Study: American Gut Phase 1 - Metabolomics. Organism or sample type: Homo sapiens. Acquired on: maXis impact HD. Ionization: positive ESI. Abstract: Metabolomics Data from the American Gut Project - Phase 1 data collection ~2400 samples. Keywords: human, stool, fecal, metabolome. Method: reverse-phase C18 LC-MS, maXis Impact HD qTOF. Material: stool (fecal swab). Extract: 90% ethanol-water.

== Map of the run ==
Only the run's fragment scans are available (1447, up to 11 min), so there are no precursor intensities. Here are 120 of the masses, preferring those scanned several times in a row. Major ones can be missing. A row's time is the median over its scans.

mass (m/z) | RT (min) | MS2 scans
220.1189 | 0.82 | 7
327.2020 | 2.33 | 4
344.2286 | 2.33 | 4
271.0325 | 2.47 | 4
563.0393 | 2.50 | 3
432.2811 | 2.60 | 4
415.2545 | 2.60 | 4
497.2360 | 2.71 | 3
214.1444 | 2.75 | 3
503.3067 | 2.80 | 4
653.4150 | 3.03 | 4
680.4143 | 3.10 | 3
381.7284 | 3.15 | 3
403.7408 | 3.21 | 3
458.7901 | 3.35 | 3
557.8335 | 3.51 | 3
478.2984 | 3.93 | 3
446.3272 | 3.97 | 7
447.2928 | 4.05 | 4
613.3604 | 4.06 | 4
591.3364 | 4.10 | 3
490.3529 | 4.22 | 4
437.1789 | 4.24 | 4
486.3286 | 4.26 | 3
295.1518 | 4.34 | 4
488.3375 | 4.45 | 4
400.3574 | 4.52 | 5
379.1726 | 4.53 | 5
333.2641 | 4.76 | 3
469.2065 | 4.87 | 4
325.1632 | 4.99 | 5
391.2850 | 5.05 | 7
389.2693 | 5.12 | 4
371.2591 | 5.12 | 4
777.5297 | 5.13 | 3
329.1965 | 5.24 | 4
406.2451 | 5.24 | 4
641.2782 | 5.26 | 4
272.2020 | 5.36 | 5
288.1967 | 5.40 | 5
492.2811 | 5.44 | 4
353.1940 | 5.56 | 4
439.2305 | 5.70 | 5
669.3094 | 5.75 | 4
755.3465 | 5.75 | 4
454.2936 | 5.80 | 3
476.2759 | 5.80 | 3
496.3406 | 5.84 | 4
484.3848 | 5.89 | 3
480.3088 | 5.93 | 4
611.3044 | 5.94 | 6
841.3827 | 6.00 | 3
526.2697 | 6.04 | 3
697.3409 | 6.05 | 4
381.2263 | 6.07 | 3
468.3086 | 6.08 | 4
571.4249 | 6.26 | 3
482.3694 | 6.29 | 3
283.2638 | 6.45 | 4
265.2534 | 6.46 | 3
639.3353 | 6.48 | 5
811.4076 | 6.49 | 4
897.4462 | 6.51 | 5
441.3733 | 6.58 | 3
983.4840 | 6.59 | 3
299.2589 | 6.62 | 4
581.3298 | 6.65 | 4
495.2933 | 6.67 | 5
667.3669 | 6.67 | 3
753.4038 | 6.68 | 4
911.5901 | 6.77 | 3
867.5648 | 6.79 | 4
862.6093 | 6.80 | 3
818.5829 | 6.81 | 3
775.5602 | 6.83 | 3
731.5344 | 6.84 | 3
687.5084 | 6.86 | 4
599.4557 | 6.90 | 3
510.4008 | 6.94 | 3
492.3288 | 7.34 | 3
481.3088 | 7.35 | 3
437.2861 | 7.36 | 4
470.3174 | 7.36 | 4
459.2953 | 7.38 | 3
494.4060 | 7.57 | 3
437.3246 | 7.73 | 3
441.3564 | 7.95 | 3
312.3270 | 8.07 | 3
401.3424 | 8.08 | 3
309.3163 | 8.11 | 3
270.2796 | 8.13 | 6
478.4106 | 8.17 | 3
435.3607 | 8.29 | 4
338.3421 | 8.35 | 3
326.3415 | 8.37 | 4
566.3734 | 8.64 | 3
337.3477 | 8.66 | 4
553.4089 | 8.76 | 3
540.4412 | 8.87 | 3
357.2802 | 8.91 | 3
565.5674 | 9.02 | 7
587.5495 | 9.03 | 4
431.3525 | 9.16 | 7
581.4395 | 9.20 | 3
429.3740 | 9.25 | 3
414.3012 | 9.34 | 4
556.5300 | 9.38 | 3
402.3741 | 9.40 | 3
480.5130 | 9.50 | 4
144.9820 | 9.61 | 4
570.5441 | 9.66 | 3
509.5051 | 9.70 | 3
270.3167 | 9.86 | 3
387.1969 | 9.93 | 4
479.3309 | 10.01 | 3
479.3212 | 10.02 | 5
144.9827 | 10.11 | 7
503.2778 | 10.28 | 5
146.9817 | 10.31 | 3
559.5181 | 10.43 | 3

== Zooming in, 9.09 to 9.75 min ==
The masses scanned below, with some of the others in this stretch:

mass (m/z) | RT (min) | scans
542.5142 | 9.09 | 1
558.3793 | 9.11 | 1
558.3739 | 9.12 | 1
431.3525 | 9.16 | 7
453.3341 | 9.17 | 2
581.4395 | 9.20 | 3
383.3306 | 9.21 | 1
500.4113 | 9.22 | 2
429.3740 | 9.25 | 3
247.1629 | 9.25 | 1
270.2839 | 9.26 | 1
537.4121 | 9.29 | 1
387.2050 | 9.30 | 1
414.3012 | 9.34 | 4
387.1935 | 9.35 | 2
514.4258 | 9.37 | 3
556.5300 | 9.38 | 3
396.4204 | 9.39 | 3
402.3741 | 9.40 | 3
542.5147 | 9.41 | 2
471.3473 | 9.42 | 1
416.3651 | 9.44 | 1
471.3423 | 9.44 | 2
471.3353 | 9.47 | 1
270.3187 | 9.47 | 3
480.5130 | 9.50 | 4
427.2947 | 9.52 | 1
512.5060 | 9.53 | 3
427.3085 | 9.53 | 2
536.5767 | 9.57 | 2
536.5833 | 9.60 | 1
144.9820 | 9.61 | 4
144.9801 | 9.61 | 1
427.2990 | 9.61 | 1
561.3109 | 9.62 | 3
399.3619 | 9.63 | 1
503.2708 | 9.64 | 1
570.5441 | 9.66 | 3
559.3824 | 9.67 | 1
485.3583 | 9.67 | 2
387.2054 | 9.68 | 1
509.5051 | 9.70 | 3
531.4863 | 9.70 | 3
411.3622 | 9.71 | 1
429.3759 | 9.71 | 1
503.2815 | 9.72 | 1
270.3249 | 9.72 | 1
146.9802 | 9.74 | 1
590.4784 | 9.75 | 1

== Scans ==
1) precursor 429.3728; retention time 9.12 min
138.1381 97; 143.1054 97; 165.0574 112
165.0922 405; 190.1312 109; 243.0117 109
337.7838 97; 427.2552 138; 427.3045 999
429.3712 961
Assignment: Ion formula probably C29H49O2+.

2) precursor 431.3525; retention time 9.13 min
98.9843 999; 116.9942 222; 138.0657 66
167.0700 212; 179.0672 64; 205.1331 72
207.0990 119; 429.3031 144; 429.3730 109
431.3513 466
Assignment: Ion formula probably C28H47O3+. This scan alone may not settle the call. Some main peaks are unassigned, so the spectrum may be mixed.

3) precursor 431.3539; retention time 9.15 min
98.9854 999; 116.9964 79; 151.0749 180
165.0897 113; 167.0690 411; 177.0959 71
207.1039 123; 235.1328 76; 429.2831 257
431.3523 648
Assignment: Ion formula probably C28H47O3+. This scan alone may not settle the call. Some main peaks are unassigned, so the spectrum may be mixed.

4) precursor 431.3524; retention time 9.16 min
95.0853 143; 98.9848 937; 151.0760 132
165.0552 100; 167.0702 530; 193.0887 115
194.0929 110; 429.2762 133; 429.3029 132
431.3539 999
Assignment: Ion formula probably C28H47O3+.

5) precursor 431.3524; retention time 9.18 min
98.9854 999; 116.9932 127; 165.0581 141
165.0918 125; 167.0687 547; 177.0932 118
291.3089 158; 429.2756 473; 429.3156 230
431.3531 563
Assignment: Ion formula probably C28H47O3+. This scan alone may not settle the call. Some main peaks are unassigned, so the spectrum may be mixed.

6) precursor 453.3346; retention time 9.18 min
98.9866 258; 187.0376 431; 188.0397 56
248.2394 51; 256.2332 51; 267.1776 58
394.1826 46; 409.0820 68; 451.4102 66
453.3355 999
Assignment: Ion formula C30H45O3+; adduct and structure open. This scan alone may not settle the call.

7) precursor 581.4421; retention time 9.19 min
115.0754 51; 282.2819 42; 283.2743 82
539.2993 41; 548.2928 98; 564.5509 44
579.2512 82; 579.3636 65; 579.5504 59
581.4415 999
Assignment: Ion formula probably C32H62NaO7+. Another ion of the same compound would help confirm this.

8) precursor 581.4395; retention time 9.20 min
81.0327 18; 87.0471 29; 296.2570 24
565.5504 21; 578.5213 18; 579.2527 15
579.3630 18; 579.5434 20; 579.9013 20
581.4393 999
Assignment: Ion formula probably C32H62NaO7+. Another ion of the same compound would help confirm this.

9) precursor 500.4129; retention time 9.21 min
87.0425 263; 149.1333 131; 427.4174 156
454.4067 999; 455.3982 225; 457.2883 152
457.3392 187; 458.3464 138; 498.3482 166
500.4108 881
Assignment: Ion formula probably C32H54NO3+. This scan alone may not settle the call.

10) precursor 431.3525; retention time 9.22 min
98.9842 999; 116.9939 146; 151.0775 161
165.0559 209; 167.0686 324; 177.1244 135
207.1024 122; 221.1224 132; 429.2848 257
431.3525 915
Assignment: Ion formula probably C28H47O3+. This scan alone may not settle the call.

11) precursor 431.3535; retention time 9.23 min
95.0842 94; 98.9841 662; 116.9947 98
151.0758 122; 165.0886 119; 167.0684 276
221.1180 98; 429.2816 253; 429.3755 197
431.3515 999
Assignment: Ion formula probably C28H47O3+. This scan alone may not settle the call.

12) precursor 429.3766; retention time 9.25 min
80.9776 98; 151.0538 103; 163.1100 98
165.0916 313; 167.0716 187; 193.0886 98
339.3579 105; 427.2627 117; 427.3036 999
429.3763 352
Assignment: Low-mass fragments fit 165.0916 C10H13O2+.

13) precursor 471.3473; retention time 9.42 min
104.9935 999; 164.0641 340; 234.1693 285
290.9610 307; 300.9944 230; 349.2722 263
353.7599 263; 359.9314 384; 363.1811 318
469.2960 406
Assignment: Ion formula probably C30H47O4+. This scan alone may not settle the call.

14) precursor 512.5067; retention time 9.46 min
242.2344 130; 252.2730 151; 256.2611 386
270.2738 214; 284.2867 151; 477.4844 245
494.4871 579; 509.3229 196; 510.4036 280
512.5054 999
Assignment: Ion formula C32H66NO3+; adduct and structure open. This scan alone may not settle the call. Some main peaks are unassigned, so the spectrum may be mixed.

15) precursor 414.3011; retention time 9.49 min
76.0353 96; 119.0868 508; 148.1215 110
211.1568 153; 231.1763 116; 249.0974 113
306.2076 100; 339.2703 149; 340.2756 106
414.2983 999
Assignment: Ion formula C26H40NO3+; adduct and structure open. This scan alone may not settle the call.

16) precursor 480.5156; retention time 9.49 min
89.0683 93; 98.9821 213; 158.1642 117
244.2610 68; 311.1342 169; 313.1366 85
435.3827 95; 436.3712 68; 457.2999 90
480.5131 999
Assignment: Ion formula probably C32H66NO+. This scan alone may not settle the call.

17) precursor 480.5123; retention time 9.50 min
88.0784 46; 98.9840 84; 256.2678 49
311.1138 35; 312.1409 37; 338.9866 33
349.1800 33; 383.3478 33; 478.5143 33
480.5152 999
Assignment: Ion formula probably C32H66NO+. This scan alone may not settle the call.

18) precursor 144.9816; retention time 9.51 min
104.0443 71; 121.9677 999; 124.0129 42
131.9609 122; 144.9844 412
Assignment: Ion formula probably C2H7ClO3P+. This scan alone may not settle the call. Some main peaks are unassigned, so the spectrum may be mixed.

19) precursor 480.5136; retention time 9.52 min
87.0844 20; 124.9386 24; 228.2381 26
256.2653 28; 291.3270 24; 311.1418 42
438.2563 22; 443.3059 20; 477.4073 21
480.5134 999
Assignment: Ion formula probably C32H66NO+. This scan alone may not settle the call.

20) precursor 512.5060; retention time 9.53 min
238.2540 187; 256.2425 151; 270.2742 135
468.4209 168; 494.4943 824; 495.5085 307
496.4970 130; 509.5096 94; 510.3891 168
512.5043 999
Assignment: Ion formula C32H66NO3+; adduct and structure open. This scan alone may not settle the call.

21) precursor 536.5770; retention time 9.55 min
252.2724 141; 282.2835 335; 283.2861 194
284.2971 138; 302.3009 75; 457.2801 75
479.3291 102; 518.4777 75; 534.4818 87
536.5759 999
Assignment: Ion formula probably C36H74NO+.

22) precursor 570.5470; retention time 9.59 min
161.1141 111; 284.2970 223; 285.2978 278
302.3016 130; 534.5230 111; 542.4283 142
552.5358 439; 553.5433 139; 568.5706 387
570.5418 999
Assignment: Ion C35H72NO4+, likely [M+H]+ of C35H71NO4; structure open.

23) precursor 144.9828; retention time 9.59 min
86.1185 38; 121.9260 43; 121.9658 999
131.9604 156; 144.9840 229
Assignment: Ion formula probably C5H2N2NaS+. Some main peaks are unassigned, so the spectrum may be mixed.

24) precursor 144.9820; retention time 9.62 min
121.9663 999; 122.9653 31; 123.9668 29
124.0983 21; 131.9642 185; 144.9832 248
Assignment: Reads as inorganic or metal-containing ion. Estimated probability 0.80.

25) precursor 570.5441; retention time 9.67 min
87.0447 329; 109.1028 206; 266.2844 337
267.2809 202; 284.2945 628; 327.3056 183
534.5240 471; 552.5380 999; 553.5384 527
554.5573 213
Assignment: Mass differences fit 2 H2O to 534.5240. Low-mass fragments fit 87.0447 C4H7O2+.

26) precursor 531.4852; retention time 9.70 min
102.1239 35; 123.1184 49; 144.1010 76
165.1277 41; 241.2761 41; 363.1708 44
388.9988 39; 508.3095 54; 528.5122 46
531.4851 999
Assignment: Ion formula probably C32H64N2NaO2+. Another ion of the same compound would help confirm this.

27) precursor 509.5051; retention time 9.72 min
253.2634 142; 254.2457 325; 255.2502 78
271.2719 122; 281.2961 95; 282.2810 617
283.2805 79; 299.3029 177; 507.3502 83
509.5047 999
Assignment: Ion formula probably C32H65N2O2+. This scan alone may not settle the call.

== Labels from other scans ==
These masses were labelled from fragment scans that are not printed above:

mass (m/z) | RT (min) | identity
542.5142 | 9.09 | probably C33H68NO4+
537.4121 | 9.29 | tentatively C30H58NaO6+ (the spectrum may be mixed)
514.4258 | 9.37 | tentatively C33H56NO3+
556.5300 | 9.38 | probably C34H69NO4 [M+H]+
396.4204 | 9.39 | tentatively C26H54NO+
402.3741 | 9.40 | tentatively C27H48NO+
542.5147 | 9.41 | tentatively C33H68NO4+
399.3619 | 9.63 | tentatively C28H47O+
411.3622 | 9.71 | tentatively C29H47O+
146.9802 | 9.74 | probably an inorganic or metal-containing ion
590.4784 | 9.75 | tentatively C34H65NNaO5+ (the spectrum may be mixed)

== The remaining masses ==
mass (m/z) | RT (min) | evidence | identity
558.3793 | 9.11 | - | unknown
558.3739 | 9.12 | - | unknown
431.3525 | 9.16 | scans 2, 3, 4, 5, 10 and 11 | tentatively C28H47O3+ (the spectrum may be mixed)
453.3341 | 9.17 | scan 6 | probably C30H45O3+
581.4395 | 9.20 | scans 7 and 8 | tentatively C32H62NaO7+
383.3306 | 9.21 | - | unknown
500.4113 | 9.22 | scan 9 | tentatively C32H54NO3+
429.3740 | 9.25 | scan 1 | tentatively C29H49O2+
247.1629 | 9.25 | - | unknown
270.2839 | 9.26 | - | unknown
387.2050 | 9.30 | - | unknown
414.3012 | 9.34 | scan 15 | probably C26H40NO3+
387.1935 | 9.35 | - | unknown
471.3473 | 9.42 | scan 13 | tentatively C30H47O4+
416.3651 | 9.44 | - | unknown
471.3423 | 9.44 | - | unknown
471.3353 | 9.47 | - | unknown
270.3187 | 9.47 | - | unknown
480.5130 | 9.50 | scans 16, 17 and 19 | tentatively C32H66NO+
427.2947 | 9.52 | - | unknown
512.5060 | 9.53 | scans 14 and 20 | probably C32H66NO3+ (the spectrum may be mixed)
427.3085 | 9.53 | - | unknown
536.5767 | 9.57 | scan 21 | tentatively C36H74NO+
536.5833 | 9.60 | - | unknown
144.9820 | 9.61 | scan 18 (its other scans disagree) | tentatively C2H7ClO3P+ (the spectrum may be mixed)
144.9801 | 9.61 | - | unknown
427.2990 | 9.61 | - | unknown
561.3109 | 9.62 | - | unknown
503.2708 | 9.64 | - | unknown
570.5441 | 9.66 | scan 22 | probably C35H71NO4 [M+H]+
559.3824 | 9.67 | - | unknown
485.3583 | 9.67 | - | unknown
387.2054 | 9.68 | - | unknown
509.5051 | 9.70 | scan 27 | tentatively C32H65N2O2+
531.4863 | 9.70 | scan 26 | tentatively C32H64N2NaO2+
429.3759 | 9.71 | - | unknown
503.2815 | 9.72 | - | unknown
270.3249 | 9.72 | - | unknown